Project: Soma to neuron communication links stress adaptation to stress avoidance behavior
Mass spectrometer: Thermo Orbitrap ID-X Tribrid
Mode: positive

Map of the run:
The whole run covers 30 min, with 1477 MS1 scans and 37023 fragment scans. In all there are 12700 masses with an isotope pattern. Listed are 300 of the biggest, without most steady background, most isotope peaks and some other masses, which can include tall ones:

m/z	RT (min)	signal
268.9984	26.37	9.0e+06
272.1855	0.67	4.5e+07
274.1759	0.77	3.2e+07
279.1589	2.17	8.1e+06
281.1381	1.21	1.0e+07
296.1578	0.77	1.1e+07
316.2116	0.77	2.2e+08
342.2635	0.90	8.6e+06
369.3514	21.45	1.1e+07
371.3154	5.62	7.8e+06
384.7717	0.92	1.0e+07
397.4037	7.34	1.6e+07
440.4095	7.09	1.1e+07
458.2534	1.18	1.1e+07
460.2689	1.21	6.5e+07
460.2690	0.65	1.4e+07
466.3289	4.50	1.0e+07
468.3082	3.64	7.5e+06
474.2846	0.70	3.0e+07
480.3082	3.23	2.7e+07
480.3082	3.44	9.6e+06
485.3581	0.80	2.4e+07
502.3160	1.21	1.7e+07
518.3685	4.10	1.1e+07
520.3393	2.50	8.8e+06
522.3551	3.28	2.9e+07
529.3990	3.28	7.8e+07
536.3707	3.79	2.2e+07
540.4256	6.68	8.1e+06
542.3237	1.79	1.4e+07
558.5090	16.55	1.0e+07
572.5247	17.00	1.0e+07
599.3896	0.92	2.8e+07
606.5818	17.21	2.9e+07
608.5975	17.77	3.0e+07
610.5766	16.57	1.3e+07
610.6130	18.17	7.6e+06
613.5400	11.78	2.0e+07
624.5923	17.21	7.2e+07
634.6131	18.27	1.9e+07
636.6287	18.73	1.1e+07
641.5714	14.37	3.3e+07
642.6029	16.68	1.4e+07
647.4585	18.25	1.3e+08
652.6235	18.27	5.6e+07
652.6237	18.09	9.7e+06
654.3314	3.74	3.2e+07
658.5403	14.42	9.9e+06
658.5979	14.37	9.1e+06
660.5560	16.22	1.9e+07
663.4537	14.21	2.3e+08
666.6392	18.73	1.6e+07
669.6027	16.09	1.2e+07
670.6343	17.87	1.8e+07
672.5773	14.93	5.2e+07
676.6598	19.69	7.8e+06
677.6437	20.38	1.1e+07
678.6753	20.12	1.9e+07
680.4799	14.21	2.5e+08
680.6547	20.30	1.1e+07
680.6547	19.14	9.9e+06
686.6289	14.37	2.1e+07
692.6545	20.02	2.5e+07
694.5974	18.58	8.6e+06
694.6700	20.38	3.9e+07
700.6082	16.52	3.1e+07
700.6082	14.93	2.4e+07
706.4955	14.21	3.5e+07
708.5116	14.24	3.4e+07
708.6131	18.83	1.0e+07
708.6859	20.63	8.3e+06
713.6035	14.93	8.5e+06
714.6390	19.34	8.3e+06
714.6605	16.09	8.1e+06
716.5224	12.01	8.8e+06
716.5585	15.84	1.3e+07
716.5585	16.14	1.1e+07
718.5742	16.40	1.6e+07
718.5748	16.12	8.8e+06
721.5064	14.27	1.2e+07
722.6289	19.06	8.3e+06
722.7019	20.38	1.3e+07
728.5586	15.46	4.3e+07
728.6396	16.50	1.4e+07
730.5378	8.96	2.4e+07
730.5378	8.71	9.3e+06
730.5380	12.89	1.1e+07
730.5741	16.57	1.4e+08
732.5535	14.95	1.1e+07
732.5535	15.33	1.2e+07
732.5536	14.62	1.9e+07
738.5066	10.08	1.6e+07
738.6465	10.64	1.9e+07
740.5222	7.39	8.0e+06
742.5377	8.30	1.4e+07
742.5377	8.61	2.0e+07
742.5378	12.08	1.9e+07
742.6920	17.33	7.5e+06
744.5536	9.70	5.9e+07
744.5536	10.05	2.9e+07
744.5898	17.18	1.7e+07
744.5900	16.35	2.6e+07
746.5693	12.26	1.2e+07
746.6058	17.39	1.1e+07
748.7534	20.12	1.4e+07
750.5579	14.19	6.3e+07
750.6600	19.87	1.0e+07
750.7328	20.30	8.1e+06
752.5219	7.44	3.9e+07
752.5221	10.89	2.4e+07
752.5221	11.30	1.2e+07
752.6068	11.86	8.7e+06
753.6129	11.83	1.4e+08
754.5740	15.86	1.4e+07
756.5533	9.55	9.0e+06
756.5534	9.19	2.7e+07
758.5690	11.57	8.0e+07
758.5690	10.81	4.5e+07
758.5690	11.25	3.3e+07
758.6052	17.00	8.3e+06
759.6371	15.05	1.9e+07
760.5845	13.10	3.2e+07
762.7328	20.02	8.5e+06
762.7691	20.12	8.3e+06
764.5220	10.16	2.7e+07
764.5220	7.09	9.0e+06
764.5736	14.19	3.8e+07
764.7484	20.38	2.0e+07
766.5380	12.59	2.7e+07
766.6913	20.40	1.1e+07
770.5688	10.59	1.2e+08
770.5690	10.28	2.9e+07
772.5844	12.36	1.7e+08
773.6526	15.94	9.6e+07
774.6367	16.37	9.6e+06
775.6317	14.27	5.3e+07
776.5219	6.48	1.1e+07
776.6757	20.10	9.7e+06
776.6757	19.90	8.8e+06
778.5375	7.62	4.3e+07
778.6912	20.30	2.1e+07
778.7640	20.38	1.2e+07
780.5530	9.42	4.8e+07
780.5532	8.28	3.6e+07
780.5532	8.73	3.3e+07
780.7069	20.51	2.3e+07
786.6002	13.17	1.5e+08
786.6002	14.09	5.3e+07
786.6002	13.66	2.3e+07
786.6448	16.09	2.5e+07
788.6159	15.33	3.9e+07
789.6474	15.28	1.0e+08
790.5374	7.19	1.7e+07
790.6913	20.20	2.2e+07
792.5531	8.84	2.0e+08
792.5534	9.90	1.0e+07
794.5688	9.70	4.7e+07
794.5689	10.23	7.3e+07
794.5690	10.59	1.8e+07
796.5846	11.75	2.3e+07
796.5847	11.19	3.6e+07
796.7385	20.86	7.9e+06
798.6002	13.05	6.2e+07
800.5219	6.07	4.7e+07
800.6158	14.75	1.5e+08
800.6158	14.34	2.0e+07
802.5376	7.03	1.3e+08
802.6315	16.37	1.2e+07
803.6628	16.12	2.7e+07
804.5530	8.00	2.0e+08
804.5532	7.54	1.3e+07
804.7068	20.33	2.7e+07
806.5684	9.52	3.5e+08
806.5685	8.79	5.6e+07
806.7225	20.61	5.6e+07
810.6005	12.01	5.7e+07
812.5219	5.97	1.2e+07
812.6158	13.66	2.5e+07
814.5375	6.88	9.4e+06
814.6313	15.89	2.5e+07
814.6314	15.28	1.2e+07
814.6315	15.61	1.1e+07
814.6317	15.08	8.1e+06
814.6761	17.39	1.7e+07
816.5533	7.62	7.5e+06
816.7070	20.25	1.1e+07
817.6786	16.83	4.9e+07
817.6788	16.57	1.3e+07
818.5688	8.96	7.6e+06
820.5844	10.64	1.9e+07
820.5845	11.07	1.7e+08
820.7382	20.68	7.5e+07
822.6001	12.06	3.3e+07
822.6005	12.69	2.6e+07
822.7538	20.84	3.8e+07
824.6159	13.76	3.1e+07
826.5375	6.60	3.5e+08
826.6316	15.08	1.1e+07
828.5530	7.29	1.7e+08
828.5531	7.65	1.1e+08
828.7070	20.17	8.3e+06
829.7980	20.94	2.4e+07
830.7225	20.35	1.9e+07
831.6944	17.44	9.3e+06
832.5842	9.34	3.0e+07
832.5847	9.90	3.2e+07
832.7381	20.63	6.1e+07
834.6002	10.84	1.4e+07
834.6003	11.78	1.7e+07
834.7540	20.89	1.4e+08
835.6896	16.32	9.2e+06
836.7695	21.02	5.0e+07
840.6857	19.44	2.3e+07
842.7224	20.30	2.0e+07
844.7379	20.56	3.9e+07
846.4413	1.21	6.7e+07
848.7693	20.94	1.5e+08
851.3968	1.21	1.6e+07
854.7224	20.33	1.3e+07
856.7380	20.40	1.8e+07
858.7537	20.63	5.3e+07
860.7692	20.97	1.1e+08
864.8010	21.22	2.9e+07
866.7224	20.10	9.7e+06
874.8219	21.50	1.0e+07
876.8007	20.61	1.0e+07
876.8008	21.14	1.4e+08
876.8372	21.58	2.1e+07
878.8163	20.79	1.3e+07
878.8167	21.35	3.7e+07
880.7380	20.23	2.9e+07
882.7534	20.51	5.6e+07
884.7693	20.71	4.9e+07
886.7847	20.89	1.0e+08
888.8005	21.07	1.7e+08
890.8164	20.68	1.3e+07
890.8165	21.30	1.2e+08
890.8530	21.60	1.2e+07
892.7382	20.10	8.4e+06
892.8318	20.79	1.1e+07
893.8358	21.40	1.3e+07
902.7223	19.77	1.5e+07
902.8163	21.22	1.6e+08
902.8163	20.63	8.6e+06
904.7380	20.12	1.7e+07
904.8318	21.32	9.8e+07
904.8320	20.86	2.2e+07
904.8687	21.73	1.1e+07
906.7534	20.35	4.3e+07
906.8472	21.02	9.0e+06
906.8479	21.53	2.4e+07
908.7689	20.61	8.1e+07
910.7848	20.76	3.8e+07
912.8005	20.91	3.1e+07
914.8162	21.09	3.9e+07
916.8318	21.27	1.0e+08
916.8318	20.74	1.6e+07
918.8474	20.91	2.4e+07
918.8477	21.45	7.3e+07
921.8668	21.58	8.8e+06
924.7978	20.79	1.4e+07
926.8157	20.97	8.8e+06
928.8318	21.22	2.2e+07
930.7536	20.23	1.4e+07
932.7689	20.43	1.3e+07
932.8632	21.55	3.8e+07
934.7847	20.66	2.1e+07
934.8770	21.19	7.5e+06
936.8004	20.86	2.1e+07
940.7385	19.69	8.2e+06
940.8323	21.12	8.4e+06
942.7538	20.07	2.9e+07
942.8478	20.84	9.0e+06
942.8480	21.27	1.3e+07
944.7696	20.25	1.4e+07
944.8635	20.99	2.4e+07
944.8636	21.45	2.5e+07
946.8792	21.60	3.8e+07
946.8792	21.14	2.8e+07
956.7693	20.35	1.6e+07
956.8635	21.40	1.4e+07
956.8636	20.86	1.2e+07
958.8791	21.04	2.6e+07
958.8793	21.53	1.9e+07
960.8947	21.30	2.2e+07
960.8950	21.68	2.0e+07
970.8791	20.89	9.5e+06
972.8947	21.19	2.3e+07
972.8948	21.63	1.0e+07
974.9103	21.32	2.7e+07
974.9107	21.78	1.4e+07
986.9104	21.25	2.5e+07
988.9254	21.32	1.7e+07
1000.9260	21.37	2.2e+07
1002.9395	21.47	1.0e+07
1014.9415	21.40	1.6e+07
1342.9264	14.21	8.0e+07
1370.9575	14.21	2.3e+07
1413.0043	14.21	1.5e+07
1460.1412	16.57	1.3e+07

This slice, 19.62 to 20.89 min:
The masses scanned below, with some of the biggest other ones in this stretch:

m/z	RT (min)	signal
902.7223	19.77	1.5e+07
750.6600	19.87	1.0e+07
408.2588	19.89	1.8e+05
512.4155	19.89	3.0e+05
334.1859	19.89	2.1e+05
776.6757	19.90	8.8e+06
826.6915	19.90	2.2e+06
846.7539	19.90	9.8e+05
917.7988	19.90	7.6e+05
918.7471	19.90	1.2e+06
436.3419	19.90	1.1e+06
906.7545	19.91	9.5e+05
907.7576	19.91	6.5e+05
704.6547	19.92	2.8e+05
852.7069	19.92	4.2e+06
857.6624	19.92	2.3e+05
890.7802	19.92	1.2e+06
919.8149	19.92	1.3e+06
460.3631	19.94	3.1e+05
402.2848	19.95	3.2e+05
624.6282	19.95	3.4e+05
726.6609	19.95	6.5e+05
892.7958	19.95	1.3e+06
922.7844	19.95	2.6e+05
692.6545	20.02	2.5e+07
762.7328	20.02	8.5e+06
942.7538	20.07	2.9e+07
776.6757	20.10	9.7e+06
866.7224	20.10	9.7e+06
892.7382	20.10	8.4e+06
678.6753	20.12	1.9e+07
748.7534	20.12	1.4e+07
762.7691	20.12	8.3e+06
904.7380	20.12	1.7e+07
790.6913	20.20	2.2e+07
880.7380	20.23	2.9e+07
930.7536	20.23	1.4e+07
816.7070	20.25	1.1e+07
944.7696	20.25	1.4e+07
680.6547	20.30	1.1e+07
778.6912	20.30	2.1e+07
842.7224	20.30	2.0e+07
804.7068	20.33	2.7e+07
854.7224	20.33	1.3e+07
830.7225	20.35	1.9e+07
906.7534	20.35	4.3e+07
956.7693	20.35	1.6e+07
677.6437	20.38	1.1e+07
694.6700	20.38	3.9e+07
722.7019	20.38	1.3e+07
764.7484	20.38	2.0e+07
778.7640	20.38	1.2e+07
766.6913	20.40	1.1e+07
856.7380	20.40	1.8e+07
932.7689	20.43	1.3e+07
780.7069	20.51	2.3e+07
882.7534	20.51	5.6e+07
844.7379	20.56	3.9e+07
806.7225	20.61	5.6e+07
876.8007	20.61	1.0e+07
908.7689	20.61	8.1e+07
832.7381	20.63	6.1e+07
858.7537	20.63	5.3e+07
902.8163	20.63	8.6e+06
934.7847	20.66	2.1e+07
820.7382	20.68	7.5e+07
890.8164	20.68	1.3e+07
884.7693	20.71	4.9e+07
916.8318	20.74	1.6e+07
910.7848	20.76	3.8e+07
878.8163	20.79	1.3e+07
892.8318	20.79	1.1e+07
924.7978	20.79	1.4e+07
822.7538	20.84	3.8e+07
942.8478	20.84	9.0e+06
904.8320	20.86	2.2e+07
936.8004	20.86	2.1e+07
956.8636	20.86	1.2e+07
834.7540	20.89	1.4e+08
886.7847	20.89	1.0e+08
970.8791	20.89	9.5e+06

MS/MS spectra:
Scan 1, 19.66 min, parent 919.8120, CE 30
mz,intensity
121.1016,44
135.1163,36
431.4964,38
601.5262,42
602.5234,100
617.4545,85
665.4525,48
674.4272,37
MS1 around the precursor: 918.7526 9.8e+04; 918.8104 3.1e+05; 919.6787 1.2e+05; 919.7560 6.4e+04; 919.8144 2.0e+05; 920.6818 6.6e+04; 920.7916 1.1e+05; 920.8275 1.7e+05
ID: Ion formula probably C57H108NO7+. The selected precursor is its M+1 isotope peak.

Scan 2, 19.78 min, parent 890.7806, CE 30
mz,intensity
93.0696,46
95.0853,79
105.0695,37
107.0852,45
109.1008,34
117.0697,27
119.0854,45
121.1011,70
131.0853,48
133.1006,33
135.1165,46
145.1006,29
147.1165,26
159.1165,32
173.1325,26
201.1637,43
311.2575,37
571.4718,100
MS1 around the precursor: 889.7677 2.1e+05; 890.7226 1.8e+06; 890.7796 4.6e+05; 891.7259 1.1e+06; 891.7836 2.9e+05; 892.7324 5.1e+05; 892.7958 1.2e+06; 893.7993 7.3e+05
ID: Ion formula probably C55H104NO7+. The spectrum may be mixed.
Peak assignments:
- 311.2575: C19H35O3+
- 201.1637: C15H21+
- 173.1325: C13H17+
- 159.1165: C12H15+
- 147.1165: C11H15+
- 145.1006: C11H13+
- 135.1165: C10H15+
- 133.1006: C10H13+
- 131.0853: C10H11+
- 121.1011: C9H13+
- 119.0854: C9H11+
- 117.0697: C9H9+
- 109.1008: C8H13+
- 107.0852: C8H11+
- 105.0695: C8H9+
- 95.0853: C7H11+
- 93.0696: C7H9+

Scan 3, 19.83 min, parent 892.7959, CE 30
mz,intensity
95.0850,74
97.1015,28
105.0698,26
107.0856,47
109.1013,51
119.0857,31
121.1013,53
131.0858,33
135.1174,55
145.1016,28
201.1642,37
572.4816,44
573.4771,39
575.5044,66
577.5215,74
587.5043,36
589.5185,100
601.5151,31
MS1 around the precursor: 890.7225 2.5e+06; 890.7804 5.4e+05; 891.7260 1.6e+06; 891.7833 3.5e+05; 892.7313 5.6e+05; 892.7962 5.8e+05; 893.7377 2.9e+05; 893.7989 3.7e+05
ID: C55H106NO7+; most likely C55H102O7 as [M+NH4]+. No structure assigned. Class: Glycerolipids.
Peak assignments:
- 589.5185: C38H69O4+
- 201.1642: C15H21+
- 145.1016: C11H13+
- 135.1174: C10H15+
- 131.0858: C10H11+
- 121.1013: C9H13+
- 119.0857: C9H11+
- 109.1013: C8H13+
- 107.0856: C8H11+
- 105.0698: C8H9+
- 97.1015: C7H13+
- 95.0850: C7H11+

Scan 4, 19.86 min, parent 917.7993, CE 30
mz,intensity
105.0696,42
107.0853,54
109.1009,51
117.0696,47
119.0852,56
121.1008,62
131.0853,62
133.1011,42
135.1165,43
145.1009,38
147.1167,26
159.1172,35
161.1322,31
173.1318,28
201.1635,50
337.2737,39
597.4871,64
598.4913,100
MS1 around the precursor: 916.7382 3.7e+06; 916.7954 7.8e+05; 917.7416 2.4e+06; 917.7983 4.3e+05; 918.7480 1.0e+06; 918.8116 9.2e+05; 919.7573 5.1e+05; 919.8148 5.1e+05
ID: Ion formula probably C57H106NO7+. The selected precursor is its M+1 isotope peak. The spectrum may be mixed.

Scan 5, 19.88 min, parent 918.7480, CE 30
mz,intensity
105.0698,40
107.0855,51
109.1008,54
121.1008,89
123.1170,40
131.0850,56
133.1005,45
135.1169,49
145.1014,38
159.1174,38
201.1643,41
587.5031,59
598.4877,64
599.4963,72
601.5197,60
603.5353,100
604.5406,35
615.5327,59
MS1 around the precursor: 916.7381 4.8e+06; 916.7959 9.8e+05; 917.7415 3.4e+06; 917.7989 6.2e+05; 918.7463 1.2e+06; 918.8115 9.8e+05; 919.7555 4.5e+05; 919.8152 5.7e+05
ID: Ion formula probably C59H98NO6+. The selected precursor is its M+2 isotope peak.

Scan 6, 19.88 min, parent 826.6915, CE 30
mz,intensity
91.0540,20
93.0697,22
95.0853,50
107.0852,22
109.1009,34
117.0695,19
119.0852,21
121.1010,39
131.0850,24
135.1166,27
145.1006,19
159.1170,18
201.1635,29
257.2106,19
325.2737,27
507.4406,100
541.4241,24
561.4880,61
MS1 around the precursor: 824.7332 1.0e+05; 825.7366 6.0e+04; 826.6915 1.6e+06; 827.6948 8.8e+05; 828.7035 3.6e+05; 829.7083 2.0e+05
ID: C52H92NO6+; most likely C52H88O6 as [M+NH4]+. No structure assigned. Class: Glycerolipids.
Peak assignments:
- 561.4880: C36H65O4+
- 541.4241: C35H57O4+
- 507.4406: C32H59O4+
- 325.2737: C20H37O3+
- 257.2106: C15H29O3+
- 201.1635: C15H21+
- 159.1170: C12H15+
- 145.1006: C11H13+
- 135.1166: C10H15+
- 131.0850: C10H11+
- 121.1010: C9H13+
- 119.0852: C9H11+
- 117.0695: C9H9+
- 109.1009: C8H13+
- 107.0852: C8H11+
- 95.0853: C7H11+
- 93.0697: C7H9+
- 91.0540: C7H7+

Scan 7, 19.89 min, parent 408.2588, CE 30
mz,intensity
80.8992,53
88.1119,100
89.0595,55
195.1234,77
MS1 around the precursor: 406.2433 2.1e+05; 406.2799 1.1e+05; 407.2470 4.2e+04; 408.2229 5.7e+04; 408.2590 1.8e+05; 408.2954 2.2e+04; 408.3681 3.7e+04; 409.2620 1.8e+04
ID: Ion formula probably C19H38NO8+.
Peak assignments:
- 89.0595: C4H9O2+
- 88.1119: C5H14N+

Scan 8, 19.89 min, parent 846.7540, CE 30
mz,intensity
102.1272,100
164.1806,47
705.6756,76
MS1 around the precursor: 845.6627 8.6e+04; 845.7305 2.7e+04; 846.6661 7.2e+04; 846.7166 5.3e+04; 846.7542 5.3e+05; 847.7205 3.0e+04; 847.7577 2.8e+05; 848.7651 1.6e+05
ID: Composition C53H100NO6+; not identified further.
Peak assignments:
- 705.6756: C46H89O4+

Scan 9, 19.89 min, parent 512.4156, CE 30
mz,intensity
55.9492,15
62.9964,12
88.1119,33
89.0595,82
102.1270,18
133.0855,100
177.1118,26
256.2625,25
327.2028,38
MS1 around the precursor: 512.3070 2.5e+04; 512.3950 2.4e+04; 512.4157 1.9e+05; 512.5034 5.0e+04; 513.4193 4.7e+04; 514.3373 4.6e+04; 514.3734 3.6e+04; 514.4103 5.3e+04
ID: Composition C26H58NO8+; not identified further. Class: Organooxygen compounds.
Peak assignments:
- 256.2625: C16H34NO+
- 177.1118: C8H17O4+
- 133.0855: C6H13O3+
- 89.0595: C4H9O2+

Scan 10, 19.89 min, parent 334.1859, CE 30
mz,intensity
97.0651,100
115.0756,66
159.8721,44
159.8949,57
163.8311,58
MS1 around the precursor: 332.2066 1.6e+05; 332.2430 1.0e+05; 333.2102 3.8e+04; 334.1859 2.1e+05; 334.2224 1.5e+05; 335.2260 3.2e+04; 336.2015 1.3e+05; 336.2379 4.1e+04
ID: Ion formula probably C15H28NO7+. This scan alone may not settle the call.
Peak assignments:
- 115.0756: C6H11O2+
- 97.0651: C6H9O+

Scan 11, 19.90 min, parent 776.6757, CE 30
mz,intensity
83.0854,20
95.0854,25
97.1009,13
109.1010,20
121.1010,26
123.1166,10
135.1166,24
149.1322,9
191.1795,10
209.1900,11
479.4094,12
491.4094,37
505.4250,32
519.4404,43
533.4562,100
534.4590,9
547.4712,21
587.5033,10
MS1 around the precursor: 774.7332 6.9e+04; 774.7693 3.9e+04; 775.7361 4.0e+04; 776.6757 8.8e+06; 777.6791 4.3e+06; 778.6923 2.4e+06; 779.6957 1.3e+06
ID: Level 3: TG 45:3 | C48H86O6 | [M+NH4]+. Sum composition; the individual chains are not resolved.
Peak assignments:
- 587.5033: C38H67O4+
- 547.4712: C35H63O4+
- 533.4562: C34H61O4+
- 519.4404: C33H59O4+
- 505.4250: C32H57O4+
- 491.4094: C31H55O4+
- 479.4094: C30H55O4+
- 209.1900: C14H25O+
- 191.1795: C14H23+
- 149.1322: C11H17+
- 135.1166: C10H15+
- 123.1166: C9H15+
- 121.1010: C9H13+
- 109.1010: C8H13+
- 97.1009: C7H13+
- 95.0854: C7H11+
- 83.0854: C6H11+

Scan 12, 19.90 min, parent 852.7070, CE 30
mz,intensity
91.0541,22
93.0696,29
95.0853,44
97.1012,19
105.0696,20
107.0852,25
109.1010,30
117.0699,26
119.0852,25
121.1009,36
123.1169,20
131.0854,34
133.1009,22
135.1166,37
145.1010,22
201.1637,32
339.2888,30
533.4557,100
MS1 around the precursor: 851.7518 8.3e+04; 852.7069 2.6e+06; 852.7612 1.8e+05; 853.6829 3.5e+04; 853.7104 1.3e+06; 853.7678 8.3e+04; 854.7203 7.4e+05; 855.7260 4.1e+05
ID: Lipid: TG 51:7 (C54H90O6, [M+NH4]+).
Peak assignments:
- 533.4557: C34H61O4+
- 339.2888: C21H39O3+
- 201.1637: C15H21+
- 145.1010: C11H13+
- 135.1166: C10H15+
- 133.1009: C10H13+
- 131.0854: C10H11+
- 123.1169: C9H15+
- 121.1009: C9H13+
- 119.0852: C9H11+
- 117.0699: C9H9+
- 109.1010: C8H13+
- 107.0852: C8H11+
- 105.0696: C8H9+
- 97.1012: C7H13+
- 95.0853: C7H11+
- 93.0696: C7H9+
- 91.0541: C7H7+

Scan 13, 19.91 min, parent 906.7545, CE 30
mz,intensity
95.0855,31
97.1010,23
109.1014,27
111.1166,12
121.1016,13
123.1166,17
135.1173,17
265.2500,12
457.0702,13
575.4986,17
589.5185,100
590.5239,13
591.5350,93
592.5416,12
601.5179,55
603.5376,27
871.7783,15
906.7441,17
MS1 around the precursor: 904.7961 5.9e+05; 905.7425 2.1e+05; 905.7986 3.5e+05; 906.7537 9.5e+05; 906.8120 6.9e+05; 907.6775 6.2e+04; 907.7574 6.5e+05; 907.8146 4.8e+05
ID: Composition C58H100NO6+; not identified further. Class: Glycerolipids.
Peak assignments:
- 906.7441: precursor
- 603.5376: C42H69NO+•
- 601.5179: C39H69O4+
- 591.5350: C38H71O4+
- 589.5185: C38H69O4+
- 135.1173: C10H15+
- 123.1166: C9H15+
- 121.1016: C9H13+
- 111.1166: C8H15+
- 109.1014: C8H13+
- 97.1010: C7H13+
- 95.0855: C7H11+

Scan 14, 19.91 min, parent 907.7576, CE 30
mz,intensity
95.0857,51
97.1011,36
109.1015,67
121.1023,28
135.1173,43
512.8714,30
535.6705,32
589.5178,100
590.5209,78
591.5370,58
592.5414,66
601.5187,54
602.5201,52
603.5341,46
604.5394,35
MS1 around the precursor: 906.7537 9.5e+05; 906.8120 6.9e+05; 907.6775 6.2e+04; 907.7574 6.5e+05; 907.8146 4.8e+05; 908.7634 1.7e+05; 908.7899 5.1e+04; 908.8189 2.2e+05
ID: Composition C58H100NO6+; not identified further. Class: Glycerolipids. The selected precursor is its M+1 isotope peak.

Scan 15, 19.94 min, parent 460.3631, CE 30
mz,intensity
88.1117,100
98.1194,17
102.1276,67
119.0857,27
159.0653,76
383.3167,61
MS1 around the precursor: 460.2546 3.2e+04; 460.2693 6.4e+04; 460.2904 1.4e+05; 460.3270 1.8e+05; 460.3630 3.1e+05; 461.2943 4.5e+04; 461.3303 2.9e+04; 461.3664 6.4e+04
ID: Composition C25H50NO6+; not identified further.
Peak assignments:
- 159.0653: C7H11O4+
- 119.0857: C9H11+

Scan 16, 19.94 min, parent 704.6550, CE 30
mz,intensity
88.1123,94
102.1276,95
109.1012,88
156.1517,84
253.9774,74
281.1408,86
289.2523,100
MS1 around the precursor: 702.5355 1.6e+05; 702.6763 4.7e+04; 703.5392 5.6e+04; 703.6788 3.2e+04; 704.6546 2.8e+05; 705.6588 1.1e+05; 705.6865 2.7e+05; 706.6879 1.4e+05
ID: Ion formula probably C45H86NO4+.
Peak assignments:
- 289.2523: C20H33O+
- 109.1012: C8H13+

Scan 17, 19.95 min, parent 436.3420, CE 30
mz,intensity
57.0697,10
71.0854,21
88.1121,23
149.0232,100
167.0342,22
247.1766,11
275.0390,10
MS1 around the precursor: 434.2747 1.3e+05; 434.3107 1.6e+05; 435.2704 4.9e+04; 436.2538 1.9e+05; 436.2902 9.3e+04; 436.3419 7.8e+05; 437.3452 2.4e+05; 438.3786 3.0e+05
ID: Composition C26H46NO4+; not identified further. Class: Benzene and substituted derivatives.
Peak assignments:
- 167.0342: C8H7O4+
- 149.0232: C8H5O3+
- 71.0854: C5H11+
- 57.0697: C4H9+

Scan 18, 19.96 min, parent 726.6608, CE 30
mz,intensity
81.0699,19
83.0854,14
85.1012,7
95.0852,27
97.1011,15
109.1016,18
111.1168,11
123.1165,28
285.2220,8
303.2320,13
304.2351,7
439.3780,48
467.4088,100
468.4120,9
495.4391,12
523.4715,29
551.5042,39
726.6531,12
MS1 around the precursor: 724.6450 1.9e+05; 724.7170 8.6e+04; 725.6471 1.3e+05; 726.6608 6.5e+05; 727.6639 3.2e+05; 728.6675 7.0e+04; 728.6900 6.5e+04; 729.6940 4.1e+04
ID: Lipid: TG 41:0 (C44H84O6, [M+NH4]+).
Peak assignments:
- 726.6531: precursor
- 523.4715: C33H63O4+
- 495.4391: C31H59O4+
- 467.4088: C29H55O4+
- 439.3780: C27H51O4+
- 303.2320: C20H31O2+
- 123.1165: C9H15+
- 111.1168: C8H15+
- 109.1016: C8H13+
- 97.1011: C7H13+
- 95.0852: C7H11+
- 85.1012: C6H13+
- 83.0854: C6H11+
- 81.0699: C6H9+

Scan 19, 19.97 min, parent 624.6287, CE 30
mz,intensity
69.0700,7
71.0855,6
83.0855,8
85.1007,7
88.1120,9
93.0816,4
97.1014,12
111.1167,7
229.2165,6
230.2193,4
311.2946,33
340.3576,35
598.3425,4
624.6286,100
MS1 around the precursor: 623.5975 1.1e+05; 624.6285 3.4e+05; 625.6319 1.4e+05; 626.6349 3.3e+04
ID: Composition C40H82NO3+; not identified further. Class: Fatty Acyls.
Peak assignments:
- 624.6286: precursor
- 340.3576: C22H46NO+
- 311.2946: C20H39O2+
- 229.2165: C14H29O2+
- 111.1167: C8H15+
- 97.1014: C7H13+
- 88.1120: C5H14N+
- 85.1007: C6H13+
- 83.0855: C6H11+
- 71.0855: C5H11+
- 69.0700: C5H9+

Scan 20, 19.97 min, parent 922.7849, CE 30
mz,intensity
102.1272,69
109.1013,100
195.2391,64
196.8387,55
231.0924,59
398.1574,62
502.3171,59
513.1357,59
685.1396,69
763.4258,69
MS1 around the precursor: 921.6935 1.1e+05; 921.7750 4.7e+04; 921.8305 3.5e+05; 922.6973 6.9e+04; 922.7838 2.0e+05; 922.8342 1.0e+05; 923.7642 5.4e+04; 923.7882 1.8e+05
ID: Ion formula probably C59H104NO6+. The spectrum may be mixed.

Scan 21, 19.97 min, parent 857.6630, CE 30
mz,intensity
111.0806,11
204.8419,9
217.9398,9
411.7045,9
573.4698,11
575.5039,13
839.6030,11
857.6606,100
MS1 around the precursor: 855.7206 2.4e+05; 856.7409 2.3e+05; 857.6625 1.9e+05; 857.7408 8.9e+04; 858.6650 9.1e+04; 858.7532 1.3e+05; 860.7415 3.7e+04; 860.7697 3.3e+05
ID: Appears at about the same time as scan 12, and together they fit one molecule, C54H90O6, as [M+NH4]+ there and [M+Na]+ here. So this ion is probably C54H90NaO6+.

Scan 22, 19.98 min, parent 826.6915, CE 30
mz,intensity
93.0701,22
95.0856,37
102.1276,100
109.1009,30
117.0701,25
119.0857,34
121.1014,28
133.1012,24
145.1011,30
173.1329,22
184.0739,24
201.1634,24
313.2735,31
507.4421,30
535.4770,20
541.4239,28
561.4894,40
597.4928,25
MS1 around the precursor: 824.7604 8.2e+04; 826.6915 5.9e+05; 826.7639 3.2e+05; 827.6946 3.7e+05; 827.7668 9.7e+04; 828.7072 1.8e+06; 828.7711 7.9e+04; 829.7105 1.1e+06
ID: Composition C52H92NO6+; not identified further. Class: Glycerolipids.
Peak assignments:
- 561.4894: C39H63NO+•
- 541.4239: C35H57O4+
- 507.4421: C35H57NO+•
- 313.2735: C19H37O3+
- 201.1634: C15H21+
- 173.1329: C13H17+
- 145.1011: C11H13+
- 133.1012: C10H13+
- 121.1014: C9H13+
- 119.0857: C9H11+
- 117.0701: C9H9+
- 109.1009: C8H13+
- 95.0856: C7H11+
- 93.0701: C7H9+

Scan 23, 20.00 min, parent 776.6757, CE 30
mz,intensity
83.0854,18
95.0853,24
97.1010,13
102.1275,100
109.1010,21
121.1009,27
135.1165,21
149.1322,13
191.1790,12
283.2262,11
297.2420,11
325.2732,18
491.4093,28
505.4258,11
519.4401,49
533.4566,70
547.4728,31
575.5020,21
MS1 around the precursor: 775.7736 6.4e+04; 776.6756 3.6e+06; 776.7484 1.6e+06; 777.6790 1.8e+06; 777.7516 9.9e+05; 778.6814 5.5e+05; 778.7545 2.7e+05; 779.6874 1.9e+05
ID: Composition C48H90NO6+; not identified further.
Peak assignments:
- 575.5020: C37H67O4+
- 533.4566: C34H61O4+
- 519.4401: C33H59O4+
- 491.4093: C31H55O4+
- 325.2732: C20H37O3+
- 297.2420: C18H33O3+
- 283.2262: C17H31O3+
- 191.1790: C14H23+
- 149.1322: C11H17+
- 135.1165: C10H15+
- 121.1009: C9H13+
- 109.1010: C8H13+
- 97.1010: C7H13+
- 95.0853: C7H11+
- 83.0854: C6H11+

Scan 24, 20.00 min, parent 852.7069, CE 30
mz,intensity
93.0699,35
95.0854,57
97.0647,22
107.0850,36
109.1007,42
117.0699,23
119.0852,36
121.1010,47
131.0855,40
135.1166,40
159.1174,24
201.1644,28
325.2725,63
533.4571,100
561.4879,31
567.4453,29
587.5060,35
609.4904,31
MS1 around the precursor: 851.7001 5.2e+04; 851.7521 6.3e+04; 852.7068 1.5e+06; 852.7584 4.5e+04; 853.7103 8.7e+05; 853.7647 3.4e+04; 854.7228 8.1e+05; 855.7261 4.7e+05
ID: Composition C54H94NO6+; not identified further. Class: Glycerolipids.
Peak assignments:
- 587.5060: C41H65NO+•
- 561.4879: C36H65O4+
- 533.4571: C37H59NO+•
- 325.2725: C20H37O3+
- 159.1174: C12H15+
- 135.1166: C10H15+
- 131.0855: C10H11+
- 121.1010: C9H13+
- 119.0852: C9H11+
- 117.0699: C9H9+
- 109.1007: C8H13+
- 107.0850: C8H11+
- 97.0647: C6H9O+
- 95.0854: C7H11+
- 93.0699: C7H9+

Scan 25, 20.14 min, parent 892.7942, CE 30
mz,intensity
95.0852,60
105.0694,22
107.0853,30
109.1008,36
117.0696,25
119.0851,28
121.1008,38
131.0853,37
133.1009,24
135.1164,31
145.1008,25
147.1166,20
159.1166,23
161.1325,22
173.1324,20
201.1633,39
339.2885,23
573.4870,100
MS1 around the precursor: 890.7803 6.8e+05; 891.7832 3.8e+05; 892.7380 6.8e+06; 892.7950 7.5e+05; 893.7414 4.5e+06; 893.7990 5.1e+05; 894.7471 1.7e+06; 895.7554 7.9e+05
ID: Low-mass fragments fit 173.1324 C13H17+, 161.1325 C12H17+, 159.1166 C12H15+, 147.1166 C11H15+, 145.1008 C11H13+, 135.1164 C10H15+, 133.1009 C10H13+, 131.0853 C10H11+, 121.1008 C9H13+, 119.0851 C9H11+, 117.0696 C9H9+, 109.1008 C8H13+, 107.0853 C8H11+, 105.0694 C8H9+, 95.0852 C7H11+. Formula: undetermined. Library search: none. The spectrum may be mixed.

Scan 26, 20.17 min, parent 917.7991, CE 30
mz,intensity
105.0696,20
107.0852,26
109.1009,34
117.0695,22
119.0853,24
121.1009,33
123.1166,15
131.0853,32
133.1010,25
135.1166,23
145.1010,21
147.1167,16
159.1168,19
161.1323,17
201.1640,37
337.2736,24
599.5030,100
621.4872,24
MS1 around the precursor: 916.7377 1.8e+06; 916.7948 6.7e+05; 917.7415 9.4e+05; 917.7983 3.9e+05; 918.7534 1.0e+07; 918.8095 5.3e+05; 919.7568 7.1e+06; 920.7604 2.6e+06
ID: Ion formula probably C57H106NO7+. The spectrum may be mixed.

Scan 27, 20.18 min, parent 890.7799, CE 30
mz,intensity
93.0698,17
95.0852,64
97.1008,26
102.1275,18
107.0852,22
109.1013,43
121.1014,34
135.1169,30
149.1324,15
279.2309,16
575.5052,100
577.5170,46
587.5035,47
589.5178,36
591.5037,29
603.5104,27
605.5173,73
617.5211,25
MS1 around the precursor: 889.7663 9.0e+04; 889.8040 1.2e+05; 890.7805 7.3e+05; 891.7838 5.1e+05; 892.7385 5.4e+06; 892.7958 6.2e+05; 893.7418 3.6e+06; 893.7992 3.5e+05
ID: Composition C55H104NO7+; not identified further. Class: Glycerolipids.
Peak assignments:
- 589.5178: C38H69O4+
- 587.5035: C38H67O4+
- 577.5170: C37H69O4+
- 279.2309: C18H31O2+
- 149.1324: C11H17+
- 135.1169: C10H15+
- 121.1014: C9H13+
- 109.1013: C8H13+
- 107.0852: C8H11+
- 97.1008: C7H13+
- 95.0852: C7H11+
- 93.0698: C7H9+

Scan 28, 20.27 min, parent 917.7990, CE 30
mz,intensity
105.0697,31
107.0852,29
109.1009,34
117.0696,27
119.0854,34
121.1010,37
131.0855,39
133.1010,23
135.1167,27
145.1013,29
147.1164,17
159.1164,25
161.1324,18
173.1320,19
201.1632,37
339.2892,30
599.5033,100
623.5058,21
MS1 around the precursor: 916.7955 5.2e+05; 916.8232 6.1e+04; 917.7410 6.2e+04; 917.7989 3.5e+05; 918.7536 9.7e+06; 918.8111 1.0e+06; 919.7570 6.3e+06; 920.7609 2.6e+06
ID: Ion formula probably C57H106NO7+.

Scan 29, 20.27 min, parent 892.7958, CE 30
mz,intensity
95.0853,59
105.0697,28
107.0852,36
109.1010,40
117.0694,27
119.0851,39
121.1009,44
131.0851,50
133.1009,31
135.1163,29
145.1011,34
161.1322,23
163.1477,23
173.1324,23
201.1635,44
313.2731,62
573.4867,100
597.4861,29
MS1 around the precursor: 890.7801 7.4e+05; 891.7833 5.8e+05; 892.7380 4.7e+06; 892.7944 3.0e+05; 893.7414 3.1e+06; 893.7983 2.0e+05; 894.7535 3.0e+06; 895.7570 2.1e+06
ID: Ion formula probably C55H106NO7+. This scan alone may not settle the call. The spectrum may be mixed.
Peak assignments:
- 313.2731: C19H37O3+
- 201.1635: C15H21+
- 173.1324: C13H17+
- 163.1477: C12H19+
- 161.1322: C12H17+
- 145.1011: C11H13+
- 135.1163: C10H15+
- 133.1009: C10H13+
- 131.0851: C10H11+
- 121.1009: C9H13+
- 119.0851: C9H11+
- 117.0694: C9H9+
- 109.1010: C8H13+
- 107.0852: C8H11+
- 105.0697: C8H9+
- 95.0853: C7H11+

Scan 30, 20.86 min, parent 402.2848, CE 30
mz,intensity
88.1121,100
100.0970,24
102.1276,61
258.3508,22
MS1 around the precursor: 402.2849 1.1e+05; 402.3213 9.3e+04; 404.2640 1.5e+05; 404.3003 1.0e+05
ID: Ion formula probably C21H40NO6+.
Peak assignments:
- 102.1276: C6H16N+
- 88.1121: C5H14N+

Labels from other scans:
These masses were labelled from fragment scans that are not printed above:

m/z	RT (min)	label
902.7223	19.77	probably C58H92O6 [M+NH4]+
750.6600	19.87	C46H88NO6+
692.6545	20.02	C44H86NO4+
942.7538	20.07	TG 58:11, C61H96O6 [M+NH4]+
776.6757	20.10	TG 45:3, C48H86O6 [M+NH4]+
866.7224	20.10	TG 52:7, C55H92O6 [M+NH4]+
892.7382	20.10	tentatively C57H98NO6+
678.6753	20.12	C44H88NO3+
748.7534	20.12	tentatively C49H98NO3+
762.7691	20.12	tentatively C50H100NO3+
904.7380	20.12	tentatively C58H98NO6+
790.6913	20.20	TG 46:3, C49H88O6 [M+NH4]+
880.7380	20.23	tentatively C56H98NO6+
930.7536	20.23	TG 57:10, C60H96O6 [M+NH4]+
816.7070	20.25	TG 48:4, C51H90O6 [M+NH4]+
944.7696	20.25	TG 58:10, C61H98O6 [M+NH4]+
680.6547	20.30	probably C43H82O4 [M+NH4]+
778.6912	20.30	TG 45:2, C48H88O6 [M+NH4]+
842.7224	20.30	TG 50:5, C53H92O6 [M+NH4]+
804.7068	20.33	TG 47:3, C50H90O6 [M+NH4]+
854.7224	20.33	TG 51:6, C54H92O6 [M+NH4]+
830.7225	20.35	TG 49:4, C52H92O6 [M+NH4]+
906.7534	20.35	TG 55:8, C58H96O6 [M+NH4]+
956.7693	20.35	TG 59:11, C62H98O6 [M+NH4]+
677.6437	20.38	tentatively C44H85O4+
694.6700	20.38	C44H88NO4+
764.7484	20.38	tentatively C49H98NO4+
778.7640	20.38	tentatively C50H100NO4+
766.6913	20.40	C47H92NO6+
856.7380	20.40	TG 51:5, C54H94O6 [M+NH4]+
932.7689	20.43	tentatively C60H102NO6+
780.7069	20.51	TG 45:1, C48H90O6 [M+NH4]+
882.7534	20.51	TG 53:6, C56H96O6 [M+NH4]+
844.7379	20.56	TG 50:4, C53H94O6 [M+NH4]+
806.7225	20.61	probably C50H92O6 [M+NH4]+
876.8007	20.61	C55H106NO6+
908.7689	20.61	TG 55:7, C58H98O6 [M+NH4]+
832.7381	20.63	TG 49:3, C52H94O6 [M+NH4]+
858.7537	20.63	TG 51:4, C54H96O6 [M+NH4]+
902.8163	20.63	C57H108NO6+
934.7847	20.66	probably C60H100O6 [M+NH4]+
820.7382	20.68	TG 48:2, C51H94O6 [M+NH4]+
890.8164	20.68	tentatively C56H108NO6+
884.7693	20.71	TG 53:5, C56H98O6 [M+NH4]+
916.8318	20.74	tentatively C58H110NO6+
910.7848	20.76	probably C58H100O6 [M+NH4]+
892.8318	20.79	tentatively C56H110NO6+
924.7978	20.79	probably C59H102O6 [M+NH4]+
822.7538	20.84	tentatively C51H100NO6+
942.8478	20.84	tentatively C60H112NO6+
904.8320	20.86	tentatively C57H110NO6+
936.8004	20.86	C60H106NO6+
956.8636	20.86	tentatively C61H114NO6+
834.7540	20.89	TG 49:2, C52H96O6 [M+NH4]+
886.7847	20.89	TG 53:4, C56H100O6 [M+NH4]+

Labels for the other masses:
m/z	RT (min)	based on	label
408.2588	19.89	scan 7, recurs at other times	tentatively C19H38NO8+ (perhaps background, or a peak's tail)
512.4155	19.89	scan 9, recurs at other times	C26H58NO8+ (perhaps background, or a peak's tail)
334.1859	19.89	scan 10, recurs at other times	tentatively C15H28NO7+ (perhaps background, or a peak's tail)
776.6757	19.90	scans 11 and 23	TG 45:3, C48H86O6 [M+NH4]+
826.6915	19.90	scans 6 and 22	probably C52H88O6 [M+NH4]+
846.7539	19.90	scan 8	C53H100NO6+
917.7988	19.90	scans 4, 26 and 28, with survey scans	probably an isotope peak of 916.7956
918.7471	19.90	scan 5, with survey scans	probably an isotope peak of 916.7382
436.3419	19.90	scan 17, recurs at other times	C26H46NO4+ (perhaps background, or a peak's tail)
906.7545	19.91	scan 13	C58H100NO6+
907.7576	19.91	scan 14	perhaps an isotope peak of C58H100NO6+
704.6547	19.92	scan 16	tentatively C45H86NO4+
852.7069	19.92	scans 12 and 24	TG 51:7, C54H90O6 [M+NH4]+
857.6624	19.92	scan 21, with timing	probably [M+Na]+ of the molecule that gives 852.7069 (TG 51:7)
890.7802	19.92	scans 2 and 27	tentatively C55H104NO7+ (the spectrum may be mixed)
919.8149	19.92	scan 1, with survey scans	probably an isotope peak of 918.8114
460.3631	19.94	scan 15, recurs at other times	C25H50NO6+ (perhaps background, or a peak's tail)
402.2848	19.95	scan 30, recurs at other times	tentatively C21H40NO6+ (perhaps background, or a peak's tail)
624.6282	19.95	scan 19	C40H82NO3+
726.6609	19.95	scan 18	TG 41:0, C44H84O6 [M+NH4]+
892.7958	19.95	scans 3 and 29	probably C55H102O7 [M+NH4]+
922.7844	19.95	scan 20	tentatively C59H104NO6+ (the spectrum may be mixed)
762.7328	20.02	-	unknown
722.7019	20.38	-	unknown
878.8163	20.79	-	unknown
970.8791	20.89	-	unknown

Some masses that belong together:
- At 19.92 min, 2 masses probably come from one molecule, TG 51:7 (C54H90O6): 852.7069 [M+NH4]+ and 857.6624 [M+Na]+.